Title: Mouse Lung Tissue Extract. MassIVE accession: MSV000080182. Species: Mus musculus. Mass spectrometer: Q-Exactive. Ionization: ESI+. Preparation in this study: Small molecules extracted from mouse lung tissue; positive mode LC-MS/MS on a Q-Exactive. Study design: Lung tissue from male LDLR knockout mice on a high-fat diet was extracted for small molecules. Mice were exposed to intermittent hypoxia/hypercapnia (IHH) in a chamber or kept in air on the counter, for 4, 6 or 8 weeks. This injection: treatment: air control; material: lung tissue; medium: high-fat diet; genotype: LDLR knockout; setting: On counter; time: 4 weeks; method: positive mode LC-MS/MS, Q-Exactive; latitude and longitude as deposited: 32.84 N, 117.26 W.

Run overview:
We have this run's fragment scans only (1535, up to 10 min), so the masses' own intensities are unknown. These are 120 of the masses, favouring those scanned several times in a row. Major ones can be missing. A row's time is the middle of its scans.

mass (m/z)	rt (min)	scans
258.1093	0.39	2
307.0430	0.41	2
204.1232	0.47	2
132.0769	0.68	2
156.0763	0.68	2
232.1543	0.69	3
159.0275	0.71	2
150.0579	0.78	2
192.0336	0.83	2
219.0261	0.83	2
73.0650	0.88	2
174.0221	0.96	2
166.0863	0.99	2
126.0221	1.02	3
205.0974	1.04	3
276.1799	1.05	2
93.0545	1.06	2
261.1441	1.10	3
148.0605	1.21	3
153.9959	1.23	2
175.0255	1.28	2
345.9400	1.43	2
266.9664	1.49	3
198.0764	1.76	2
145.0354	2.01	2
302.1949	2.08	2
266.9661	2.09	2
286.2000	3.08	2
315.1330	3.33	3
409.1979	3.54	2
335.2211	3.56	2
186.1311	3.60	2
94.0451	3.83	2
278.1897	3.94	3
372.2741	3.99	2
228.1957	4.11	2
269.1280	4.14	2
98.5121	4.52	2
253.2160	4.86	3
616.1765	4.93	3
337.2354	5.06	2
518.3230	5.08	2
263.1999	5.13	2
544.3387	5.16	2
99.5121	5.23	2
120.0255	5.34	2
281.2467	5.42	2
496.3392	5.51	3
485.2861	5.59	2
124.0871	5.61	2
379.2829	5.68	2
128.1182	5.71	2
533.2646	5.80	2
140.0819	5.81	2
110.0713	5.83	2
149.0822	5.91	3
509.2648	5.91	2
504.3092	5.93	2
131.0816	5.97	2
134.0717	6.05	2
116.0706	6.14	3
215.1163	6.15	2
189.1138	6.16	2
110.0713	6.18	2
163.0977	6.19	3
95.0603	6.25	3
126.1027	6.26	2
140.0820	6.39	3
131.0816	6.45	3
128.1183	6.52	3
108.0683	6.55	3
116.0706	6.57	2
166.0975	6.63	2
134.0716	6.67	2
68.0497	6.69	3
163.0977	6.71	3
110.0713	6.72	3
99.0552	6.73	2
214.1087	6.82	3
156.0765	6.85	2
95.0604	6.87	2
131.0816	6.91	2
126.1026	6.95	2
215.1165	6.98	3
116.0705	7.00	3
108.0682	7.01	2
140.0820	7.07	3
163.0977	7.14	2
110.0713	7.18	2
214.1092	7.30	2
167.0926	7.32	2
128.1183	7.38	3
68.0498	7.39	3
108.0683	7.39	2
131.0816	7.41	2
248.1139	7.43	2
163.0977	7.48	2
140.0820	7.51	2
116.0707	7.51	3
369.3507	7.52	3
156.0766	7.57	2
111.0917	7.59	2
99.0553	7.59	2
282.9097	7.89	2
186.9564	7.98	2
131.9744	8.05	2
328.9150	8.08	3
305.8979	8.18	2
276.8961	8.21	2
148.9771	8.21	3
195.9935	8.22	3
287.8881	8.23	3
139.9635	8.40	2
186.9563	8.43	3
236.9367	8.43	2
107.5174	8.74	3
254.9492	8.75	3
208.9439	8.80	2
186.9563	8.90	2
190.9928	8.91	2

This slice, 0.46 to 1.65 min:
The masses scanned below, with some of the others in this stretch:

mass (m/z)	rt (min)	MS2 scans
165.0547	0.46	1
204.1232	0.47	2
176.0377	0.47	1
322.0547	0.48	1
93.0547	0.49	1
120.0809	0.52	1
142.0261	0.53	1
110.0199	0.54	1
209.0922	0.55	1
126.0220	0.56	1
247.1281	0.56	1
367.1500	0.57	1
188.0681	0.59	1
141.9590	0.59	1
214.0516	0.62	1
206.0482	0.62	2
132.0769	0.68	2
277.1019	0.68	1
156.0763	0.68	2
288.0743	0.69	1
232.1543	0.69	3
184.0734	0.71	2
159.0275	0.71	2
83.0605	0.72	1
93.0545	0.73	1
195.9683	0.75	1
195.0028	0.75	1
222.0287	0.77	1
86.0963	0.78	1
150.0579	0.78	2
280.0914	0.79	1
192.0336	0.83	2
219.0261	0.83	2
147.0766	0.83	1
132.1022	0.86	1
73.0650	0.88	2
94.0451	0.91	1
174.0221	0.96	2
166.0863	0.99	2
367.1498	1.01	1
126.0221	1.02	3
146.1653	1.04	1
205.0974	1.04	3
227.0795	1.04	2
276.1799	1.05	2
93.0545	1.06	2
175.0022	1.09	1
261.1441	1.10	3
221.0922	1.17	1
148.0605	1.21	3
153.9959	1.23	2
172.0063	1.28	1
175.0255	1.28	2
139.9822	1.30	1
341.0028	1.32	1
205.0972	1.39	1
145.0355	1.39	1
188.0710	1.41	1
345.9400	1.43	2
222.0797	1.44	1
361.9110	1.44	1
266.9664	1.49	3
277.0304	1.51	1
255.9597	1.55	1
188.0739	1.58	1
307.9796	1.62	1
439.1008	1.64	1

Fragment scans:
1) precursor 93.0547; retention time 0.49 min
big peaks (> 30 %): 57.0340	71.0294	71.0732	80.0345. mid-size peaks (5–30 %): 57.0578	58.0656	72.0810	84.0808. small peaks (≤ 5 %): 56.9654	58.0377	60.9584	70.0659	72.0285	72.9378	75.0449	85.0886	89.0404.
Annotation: Ion formula C3H9O3+; adduct and structure open. Much of the strong signal is not assigned to this ion.

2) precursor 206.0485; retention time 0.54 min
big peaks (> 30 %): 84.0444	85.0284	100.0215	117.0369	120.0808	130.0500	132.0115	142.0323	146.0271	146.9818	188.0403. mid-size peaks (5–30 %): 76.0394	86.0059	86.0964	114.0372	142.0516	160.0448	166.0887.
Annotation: Ion formula C7H12NO4S+; adduct and structure open. Class: Carboxylic acids and derivatives. A better scan would help confirm this.
Structure candidates for C7H11NO4S [M+H]+, most likely first: 0.06 CC(C(=O)O)C1NC(C(=O)O)CS1 (in silico) | 0.05 O=C(O)CCC1NC(C(=O)O)CS1 (in silico) | 0.89 other
Peak formulas, by exact mass: m/z 146.0271 C5H8NO2S+ (loss of C2H4O2) | m/z 142.0323 C6H8NOS+ (loss of CH2O2 + H2O) | m/z 132.0115 C4H6NO2S+ (loss of C3H6O2) | m/z 130.0500 C5H8NO3+ (loss of C2H4OS) | m/z 117.0369 C5H9OS+ (loss of C2H3NO3) | m/z 114.0372 C5H8NS+ (loss of C2H4O4) | m/z 100.0215 C4H6NS+ (loss of C3H6O4) | m/z 86.0964 C5H12N+ (loss of C2O4S) | m/z 86.0059 C3H4NS+ (loss of C4H8O4) | m/z 85.0284 C4H5O2+ (loss of C3H7NO2S) | m/z 84.0444 C4H6NO+ (loss of C3H6O3S) | m/z 76.0394 C2H6NO2+ (loss of C5H6O2S)

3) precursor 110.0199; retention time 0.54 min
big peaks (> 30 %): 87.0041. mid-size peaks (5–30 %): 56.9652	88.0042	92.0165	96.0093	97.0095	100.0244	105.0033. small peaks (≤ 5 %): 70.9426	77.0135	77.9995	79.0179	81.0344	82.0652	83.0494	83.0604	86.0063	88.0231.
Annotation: Likely inorganic or metal-containing ion.

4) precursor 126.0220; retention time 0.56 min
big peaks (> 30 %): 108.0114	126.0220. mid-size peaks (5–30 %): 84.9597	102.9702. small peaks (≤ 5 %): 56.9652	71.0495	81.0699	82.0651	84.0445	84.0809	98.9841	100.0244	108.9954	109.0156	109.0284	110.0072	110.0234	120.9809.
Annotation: Likely Taurine, NCCS(=O)(=O)O (C2H7NO3S, [M+H]+). Class: Organic sulfonic acids and derivatives.
Structure candidates for C2H7NO3S [M+H]+, most likely first: 0.89 Taurine, NCCS(=O)(=O)O | 0.11 other
Peak formulas, by exact mass: m/z 126.0220 C2H8NO3S+ (precursor) | m/z 108.0114 C2H6NO2S+ (loss of H2O)

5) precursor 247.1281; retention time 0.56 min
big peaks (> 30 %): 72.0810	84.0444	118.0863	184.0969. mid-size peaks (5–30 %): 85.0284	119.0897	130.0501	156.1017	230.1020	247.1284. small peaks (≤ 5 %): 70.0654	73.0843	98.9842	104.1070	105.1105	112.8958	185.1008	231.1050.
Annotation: Tentatively gamma-glutamylvaline, CC(C)C(NC(=O)CCC(N)C(=O)O)C(=O)O (C10H18N2O5, [M+H]+).
Structure candidates for C10H18N2O5 [M+H]+, most likely first: 0.70 gamma-glutamylvaline, CC(C)C(NC(=O)CCC(N)C(=O)O)C(=O)O | 0.04 2-amino-5-[[(1S)-1-carboxybutyl]amino]-5-oxopentanoic acid, CCCC(NC(=O)CCC(N)C(=O)O)C(=O)O | 0.26 other
Peak formulas, by exact mass: m/z 247.1284 C10H19N2O5+ (precursor) | m/z 230.1020 C10H16NO5+ (loss of NH3) | m/z 184.0969 C9H14NO3+ (loss of CH5NO2) | m/z 156.1017 C8H14NO2+ (loss of C2H5NO3) | m/z 130.0501 C5H8NO3+ (loss of C5H11NO2) | m/z 118.0863 C5H12NO2+ (loss of C5H7NO3) | m/z 85.0284 C4H5O2+ (loss of C6H14N2O3) | m/z 84.0444 C4H6NO+ (loss of C6H13NO4) | m/z 72.0810 C4H10N+ (loss of C6H9NO5)

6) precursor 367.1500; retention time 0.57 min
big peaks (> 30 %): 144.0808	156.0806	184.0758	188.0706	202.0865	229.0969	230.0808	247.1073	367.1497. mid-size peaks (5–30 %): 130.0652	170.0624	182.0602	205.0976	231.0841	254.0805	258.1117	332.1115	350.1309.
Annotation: Precursor loses H2O + NH3 to 332.1115, C6H10O5 to 205.0976. By mass alone: 156.0806 C11H10N+, 144.0808 C10H10N+, 130.0652 C9H8N+.

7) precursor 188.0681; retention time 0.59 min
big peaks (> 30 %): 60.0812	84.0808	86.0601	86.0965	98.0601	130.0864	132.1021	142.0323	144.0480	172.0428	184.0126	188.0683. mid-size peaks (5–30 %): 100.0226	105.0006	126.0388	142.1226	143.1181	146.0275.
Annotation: Best ion formula, uncertain: C9H11NNaO2+. Another ion of the same compound would help confirm this. Much of the strong signal is not assigned to this ion.

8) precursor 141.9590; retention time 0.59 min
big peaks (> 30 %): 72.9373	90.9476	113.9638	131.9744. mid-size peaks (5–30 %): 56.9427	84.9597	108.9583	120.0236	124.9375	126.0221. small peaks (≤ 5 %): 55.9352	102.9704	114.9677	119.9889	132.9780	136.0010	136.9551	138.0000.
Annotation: Likely inorganic or metal-containing ion.

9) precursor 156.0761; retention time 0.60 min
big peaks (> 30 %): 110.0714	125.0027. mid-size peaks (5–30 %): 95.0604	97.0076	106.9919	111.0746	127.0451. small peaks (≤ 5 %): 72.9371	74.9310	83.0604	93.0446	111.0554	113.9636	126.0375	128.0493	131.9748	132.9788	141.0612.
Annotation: Precursor loses CH2O2 to 110.0714. By mass alone: 95.0604 C5H7N2+.

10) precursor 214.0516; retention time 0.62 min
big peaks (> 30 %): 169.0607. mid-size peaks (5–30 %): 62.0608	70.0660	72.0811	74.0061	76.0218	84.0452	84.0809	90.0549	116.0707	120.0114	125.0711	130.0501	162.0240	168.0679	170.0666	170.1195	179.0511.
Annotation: By mass alone: 130.0501 C5H8NO3+, 116.0707 C5H10NO2+, 90.0549 C3H8NO2+, 84.0809 C5H10N+, 72.0811 C4H10N+, 62.0608 C2H8NO+.

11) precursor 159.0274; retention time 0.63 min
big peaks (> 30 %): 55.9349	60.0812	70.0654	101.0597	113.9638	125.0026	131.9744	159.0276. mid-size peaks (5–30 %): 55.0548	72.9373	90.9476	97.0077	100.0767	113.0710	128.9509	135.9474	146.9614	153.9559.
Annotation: Likely inorganic or metal-containing ion. A better scan would help confirm this.

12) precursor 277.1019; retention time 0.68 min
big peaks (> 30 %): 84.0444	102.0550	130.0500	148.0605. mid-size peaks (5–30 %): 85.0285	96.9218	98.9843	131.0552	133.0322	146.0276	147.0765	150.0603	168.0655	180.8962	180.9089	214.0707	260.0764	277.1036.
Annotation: Tentatively .gamma.-Glutamyl-L-glutamic Acid, NC(CCC(=O)NC(CCC(=O)O)C(=O)O)C(=O)O (C10H16N2O7, [M+H]+).
Structure candidates for C10H16N2O7 [M+H]+, most likely first: 0.66 .gamma.-Glutamyl-L-glutamic Acid, NC(CCC(=O)NC(CCC(=O)O)C(=O)O)C(=O)O | 0.10 Glu-glu, NC(CCC(=O)O)C(=O)NC(CCC(=O)O)C(=O)O | 0.24 other
Peak formulas, by exact mass: m/z 277.1036 C10H17N2O7+ (precursor) | m/z 260.0764 C10H14NO7+ (loss of NH3) | m/z 214.0707 C9H12NO5+ (loss of CH5NO2) | m/z 168.0655 C8H10NO3+ (loss of C2H7NO4) | m/z 148.0605 C5H10NO4+ (loss of C5H7NO3) | m/z 147.0765 C5H11N2O3+ (loss of C5H6O4) | m/z 130.0500 C5H8NO3+ (loss of C5H9NO4) | m/z 102.0550 C4H8NO2+ (loss of C6H9NO5) | m/z 85.0285 C4H5O2+ (loss of C6H12N2O5) | m/z 84.0444 C4H6NO+ (loss of C6H11NO6)

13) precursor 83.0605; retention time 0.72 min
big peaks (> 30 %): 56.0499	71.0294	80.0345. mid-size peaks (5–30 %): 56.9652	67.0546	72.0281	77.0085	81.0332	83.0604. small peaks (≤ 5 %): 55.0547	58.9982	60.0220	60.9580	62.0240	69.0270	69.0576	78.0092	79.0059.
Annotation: Best ion formula, uncertain: C4H7N2+. The call may need more than this one scan. Much of the strong signal is not assigned to this ion.

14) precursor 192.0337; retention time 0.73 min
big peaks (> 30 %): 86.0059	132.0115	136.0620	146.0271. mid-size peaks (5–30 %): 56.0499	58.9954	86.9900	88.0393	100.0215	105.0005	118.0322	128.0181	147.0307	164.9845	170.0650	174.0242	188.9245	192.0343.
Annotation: Tentatively 2-(carboxymethyl)-1,3-thiazolidine-4-carboxylic acid, O=C(O)CC1NC(C(=O)O)CS1 (C6H9NO4S, [M+H]+).
Structure candidates for C6H9NO4S [M+H]+, most likely first: 0.56 2-(carboxymethyl)-1,3-thiazolidine-4-carboxylic acid, O=C(O)CC1NC(C(=O)O)CS1 | 0.44 other
Peak formulas, by exact mass: m/z 192.0343 C6H10NO4S+ (precursor) | m/z 146.0271 C5H8NO2S+ (loss of CH2O2) | m/z 132.0115 C4H6NO2S+ (loss of C2H4O2) | m/z 118.0322 C4H8NOS+ (loss of C2H2O3) | m/z 105.0005 C3H5O2S+ (loss of C3H5NO2) | m/z 100.0215 C4H6NS+ (loss of C2H4O4) | m/z 88.0393 C3H6NO2+ (loss of C3H4O2S) | m/z 86.9900 C3H3OS+ (loss of C3H7NO3) | m/z 86.0059 C3H4NS+ (loss of C3H6O4) | m/z 58.9954 C2H3S+ (loss of C4H7NO4) | m/z 56.0499 C3H6N+ (loss of C3H4O4S)

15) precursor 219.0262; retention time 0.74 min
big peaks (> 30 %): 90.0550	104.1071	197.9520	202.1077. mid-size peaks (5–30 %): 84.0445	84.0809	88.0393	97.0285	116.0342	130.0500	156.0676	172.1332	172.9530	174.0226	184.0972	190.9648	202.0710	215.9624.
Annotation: By mass alone: 130.0500 C5H8NO3+, 116.0342 C4H6NO3+, 90.0550 C3H8NO2+, 88.0393 C3H6NO2+, 84.0445 C4H6NO+.

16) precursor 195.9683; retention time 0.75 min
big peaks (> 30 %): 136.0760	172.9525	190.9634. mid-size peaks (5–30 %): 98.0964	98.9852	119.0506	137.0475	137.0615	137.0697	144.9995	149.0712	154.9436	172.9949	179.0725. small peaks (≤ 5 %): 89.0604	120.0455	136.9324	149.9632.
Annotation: Likely inorganic or metal-containing ion.

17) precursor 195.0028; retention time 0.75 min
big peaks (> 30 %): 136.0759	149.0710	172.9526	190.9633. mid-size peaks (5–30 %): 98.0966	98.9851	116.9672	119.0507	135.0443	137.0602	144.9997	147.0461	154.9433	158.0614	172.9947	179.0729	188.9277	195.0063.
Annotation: Best ion formula, uncertain: C3H9NaO6P+. The call may need more than this one scan. Much of the strong signal is not assigned to this ion.

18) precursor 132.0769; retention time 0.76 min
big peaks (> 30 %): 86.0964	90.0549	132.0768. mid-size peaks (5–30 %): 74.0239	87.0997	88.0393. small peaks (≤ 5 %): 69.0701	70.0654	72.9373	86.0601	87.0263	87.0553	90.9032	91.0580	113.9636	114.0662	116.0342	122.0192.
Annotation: Ion formula C4H10N3O2+; adduct and structure open.
Peak formulas, by exact mass: m/z 132.0768 C4H10N3O2+ (precursor) | m/z 90.0549 C3H8NO2+ (loss of CH2N2) | m/z 88.0393 C3H6NO2+ (loss of CH4N2) | m/z 74.0239 C2H4NO2+ (loss of C2H6N2)

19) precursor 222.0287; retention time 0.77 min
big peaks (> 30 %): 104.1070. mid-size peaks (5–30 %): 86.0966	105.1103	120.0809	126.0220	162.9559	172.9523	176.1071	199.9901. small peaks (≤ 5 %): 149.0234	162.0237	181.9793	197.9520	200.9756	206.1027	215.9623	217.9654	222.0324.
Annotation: C5H14KNO4P+; most likely C5H14NO4P as [M+K]+. No structure assigned.
Structure candidates for C5H14NO4P [M+K]+, most likely first: 0.15 Phosphocholine, C[N+](C)(C)CCOP(=O)([O-])O | 0.85 other
Peak formulas, by exact mass: m/z 162.9559 C2H5KO4P+ (loss of C3H9N) | m/z 104.1070 C5H14NO+ (loss of KO3P) | m/z 86.0966 C5H12N+ (loss of H2KO4P)

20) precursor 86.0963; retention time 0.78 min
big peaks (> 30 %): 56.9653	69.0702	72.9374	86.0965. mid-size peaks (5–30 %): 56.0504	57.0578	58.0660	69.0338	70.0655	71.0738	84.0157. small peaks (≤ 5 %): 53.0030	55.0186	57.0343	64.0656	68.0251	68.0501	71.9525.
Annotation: C5H12N+; most likely C5H11N as [M+H]+. No structure assigned.

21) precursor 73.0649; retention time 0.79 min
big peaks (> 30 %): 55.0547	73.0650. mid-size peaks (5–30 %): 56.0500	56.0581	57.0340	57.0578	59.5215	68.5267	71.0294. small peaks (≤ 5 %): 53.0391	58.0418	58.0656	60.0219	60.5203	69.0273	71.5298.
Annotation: C4H9O+; most likely C4H8O as [M+H]+. No structure assigned.
Structure candidates for C4H8O [M+H]+, most likely first: 0.39 2-methylpropanal, CC(C)C=O | 0.11 Butanone, CCC(C)=O | 0.50 other
Peak formulas, by exact mass: m/z 73.0650 C4H9O+ (precursor) | m/z 57.0340 C3H5O+ (loss of CH4) | m/z 55.0547 C4H7+ (loss of H2O)

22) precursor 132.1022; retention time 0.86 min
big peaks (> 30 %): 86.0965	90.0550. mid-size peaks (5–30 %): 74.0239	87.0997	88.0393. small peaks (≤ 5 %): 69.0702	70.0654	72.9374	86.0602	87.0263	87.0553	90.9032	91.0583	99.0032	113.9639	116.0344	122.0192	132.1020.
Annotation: [M+H]+ of C6H13NO2; a weak lead is Leucine, CC(C)CC(N)C(=O)O or something close to it. Class: Carboxylic acids and derivatives.
Peak formulas, by exact mass: m/z 132.1020 C6H14NO2+ (precursor) | m/z 90.0550 C3H8NO2+ (loss of C3H6) | m/z 88.0393 C3H6NO2+ (loss of C3H8) | m/z 86.0965 C5H12N+ (loss of CH2O2) | m/z 74.0239 C2H4NO2+ (loss of C4H10)

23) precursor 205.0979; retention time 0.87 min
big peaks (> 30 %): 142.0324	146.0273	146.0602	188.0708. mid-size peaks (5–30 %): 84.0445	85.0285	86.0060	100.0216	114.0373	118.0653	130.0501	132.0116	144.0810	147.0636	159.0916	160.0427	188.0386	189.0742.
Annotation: C11H13N2O2+; most likely C11H12N2O2 as [M+H]+. No structure assigned.
Structure candidates for C11H12N2O2 [M+H]+, most likely first: 0.28 Tryptophan, NC(Cc1c[nH]c2ccccc12)C(=O)O | 0.06 2-(1H-indol-3-ylmethylamino)acetic acid, O=C(O)CNCc1c[nH]c2ccccc12 | 0.66 other
Peak formulas, by exact mass: m/z 188.0708 C11H10NO2+ (loss of NH3) | m/z 159.0916 C10H11N2+ (loss of CH2O2) | m/z 146.0602 C9H8NO+ (loss of C2H5NO) | m/z 144.0810 C10H10N+ (loss of CH3NO2) | m/z 118.0653 C8H8N+ (loss of C3H5NO2) | m/z 85.0285 C4H5O2+ (loss of C7H8N2) | m/z 84.0445 C4H6NO+ (loss of C7H7NO)

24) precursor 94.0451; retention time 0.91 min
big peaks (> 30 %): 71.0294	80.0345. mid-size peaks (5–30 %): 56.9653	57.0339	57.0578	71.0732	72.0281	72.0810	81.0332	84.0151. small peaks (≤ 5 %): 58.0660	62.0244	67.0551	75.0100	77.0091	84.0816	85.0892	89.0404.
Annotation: Unassigned.

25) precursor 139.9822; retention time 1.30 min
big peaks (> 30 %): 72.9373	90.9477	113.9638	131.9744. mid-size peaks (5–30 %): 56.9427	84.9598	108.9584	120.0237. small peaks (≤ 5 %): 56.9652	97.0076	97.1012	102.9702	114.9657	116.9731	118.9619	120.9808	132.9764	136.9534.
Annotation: Likely inorganic or metal-containing ion.

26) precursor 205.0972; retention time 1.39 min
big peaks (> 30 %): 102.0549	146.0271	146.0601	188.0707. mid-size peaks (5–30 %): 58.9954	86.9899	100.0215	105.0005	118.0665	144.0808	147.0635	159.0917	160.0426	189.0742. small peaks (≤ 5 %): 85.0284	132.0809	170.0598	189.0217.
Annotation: C11H13N2O2+; most likely C11H12N2O2 as [M+H]+. No structure assigned.
Structure candidates for C11H12N2O2 [M+H]+, most likely first: 0.38 Tryptophan, NC(Cc1c[nH]c2ccccc12)C(=O)O | 0.62 other
Peak formulas, by exact mass: m/z 188.0707 C11H10NO2+ (loss of NH3) | m/z 170.0598 C11H8NO+ (loss of H2O + NH3) | m/z 159.0917 C10H11N2+ (loss of CH2O2) | m/z 146.0601 C9H8NO+ (loss of C2H5NO) | m/z 144.0808 C10H10N+ (loss of CH3NO2) | m/z 132.0809 C9H10N+ (loss of C2H3NO2) | m/z 102.0549 C4H8NO2+ (loss of C7H5N) | m/z 85.0284 C4H5O2+ (loss of C7H8N2)

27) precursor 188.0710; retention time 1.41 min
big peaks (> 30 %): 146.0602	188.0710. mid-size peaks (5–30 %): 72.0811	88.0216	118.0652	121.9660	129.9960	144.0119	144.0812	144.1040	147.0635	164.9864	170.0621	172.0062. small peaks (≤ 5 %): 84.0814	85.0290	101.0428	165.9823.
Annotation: Elutes with scan 26, and together they fit one molecule, C11H12N2O2, as [M+H]+ there and [M+H-NH3]+ here. That would make the ion C11H10NO2+.
Peak formulas, by exact mass: m/z 188.0710 C11H10NO2+ (precursor) | m/z 146.0602 C9H8NO+ (loss of C2H2O) | m/z 144.0812 C10H10N+ (loss of CO2) | m/z 118.0652 C8H8N+ (loss of C3H2O2) | m/z 85.0290 C4H5O2+ (loss of C7H5N)

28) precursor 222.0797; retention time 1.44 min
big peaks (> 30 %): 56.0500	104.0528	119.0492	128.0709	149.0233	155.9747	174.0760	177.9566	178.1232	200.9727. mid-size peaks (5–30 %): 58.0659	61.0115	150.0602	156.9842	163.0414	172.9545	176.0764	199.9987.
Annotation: C8H16NO4S+; most likely C8H15NO4S as [M+H]+. No structure assigned.
Structure candidates for C8H15NO4S [M+H]+, most likely first: 0.43 N-lactoyl-Methionine, CSCCC(NC(=O)C(C)O)C(=O)O | 0.57 other
Peak formulas, by exact mass: m/z 174.0760 C7H12NO4+ (loss of CH4S) | m/z 163.0414 C6H11O3S+ (loss of C2H5NO) | m/z 128.0709 C6H10NO2+ (loss of C2H6O2S) | m/z 119.0492 C8H7O+ | m/z 104.0528 C4H10NS+ (loss of C4H6O4) | m/z 61.0115 C2H5S+ (loss of C6H11NO4) | m/z 58.0659 C3H8N+ (loss of C5H8O4S) | m/z 56.0500 C3H6N+ (loss of C5H10O4S)

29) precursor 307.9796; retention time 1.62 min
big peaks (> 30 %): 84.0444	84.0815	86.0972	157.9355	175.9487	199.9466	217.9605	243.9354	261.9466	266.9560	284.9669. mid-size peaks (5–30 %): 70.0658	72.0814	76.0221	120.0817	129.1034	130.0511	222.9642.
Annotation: Likely inorganic or metal-containing ion.

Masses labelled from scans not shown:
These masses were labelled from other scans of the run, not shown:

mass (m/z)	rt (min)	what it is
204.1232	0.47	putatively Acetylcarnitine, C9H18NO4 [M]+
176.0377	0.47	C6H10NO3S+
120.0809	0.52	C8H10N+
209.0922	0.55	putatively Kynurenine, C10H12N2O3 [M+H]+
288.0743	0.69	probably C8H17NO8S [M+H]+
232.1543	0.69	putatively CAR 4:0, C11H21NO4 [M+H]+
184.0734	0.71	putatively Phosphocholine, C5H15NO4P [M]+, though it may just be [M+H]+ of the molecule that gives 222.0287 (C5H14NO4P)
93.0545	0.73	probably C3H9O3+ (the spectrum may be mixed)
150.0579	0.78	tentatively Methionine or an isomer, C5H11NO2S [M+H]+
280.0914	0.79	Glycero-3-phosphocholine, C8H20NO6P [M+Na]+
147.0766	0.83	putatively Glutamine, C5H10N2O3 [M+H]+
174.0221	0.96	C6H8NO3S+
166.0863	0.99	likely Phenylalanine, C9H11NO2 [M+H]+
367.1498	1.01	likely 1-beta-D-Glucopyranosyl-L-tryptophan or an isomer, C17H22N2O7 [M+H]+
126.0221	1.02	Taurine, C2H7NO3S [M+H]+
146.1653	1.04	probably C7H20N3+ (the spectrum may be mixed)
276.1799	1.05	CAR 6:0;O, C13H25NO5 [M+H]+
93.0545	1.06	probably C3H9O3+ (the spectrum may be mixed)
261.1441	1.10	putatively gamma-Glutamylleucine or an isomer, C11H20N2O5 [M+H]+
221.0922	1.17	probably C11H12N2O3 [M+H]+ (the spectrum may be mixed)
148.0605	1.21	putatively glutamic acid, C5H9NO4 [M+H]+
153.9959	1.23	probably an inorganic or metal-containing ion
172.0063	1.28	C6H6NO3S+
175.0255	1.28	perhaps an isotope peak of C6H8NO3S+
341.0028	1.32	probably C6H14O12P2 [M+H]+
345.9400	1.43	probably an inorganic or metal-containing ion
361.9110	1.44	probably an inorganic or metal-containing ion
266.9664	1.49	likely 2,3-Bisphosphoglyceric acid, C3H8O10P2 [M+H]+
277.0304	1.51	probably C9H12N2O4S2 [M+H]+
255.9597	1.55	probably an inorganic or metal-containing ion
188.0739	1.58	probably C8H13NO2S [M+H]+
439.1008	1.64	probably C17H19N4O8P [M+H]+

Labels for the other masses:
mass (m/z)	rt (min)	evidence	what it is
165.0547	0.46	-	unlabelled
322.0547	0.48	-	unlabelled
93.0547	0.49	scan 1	probably C3H9O3+ (the spectrum may be mixed)
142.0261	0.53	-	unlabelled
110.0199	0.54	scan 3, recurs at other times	probably an inorganic or metal-containing ion (perhaps background, or a peak's tail)
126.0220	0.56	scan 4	likely Taurine, C2H7NO3S [M+H]+
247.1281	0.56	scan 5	tentatively gamma-glutamylvaline, C10H18N2O5 [M+H]+
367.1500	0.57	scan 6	unlabelled
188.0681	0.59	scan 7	tentatively C9H11NNaO2+ (the spectrum may be mixed)
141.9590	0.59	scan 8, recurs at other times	probably an inorganic or metal-containing ion (perhaps background, or a peak's tail)
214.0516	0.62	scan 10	unlabelled
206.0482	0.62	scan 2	probably C7H12NO4S+
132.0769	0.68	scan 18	C4H10N3O2+
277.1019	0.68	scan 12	tentatively .gamma.-Glutamyl-L-glutamic Acid, C10H16N2O7 [M+H]+
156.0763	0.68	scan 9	unlabelled
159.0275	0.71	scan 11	probably an inorganic or metal-containing ion
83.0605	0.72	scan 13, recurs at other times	tentatively C4H7N2+ (the spectrum may be mixed) (perhaps background, or a peak's tail)
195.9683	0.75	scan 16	probably an inorganic or metal-containing ion
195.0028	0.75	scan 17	tentatively C3H9NaO6P+ (the spectrum may be mixed)
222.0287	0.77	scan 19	probably C5H14NO4P [M+K]+
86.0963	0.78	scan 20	probably C5H11N [M+H]+
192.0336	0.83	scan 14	tentatively 2-(carboxymethyl)-1,3-thiazolidine-4-carboxylic acid, C6H9NO4S [M+H]+
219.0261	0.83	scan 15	unlabelled
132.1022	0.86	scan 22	tentatively Leucine or an isomer, C6H13NO2 [M+H]+
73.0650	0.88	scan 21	probably C4H8O [M+H]+
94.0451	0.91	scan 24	unlabelled
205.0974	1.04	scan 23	probably C11H12N2O2 [M+H]+
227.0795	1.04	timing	probably [M+Na]+ of the molecule that gives 205.0974 (C11H12N2O2)
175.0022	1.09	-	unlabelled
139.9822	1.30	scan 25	probably an inorganic or metal-containing ion
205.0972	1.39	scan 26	probably C11H12N2O2 [M+H]+
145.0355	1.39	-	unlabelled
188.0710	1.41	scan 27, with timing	probably [M+H-NH3]+ of the molecule that gives 205.0972 (C11H12N2O2)
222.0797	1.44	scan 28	probably C8H15NO4S [M+H]+
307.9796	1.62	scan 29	probably an inorganic or metal-containing ion

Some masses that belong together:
- At 1.04 min, 2 masses probably come from one molecule, C11H12N2O2: 205.0974 [M+H]+ and 227.0795 [M+Na]+.
- At 1.39 min, 2 masses probably come from one molecule, C11H12N2O2: 205.0972 [M+H]+ and 188.0710 [M+H-NH3]+.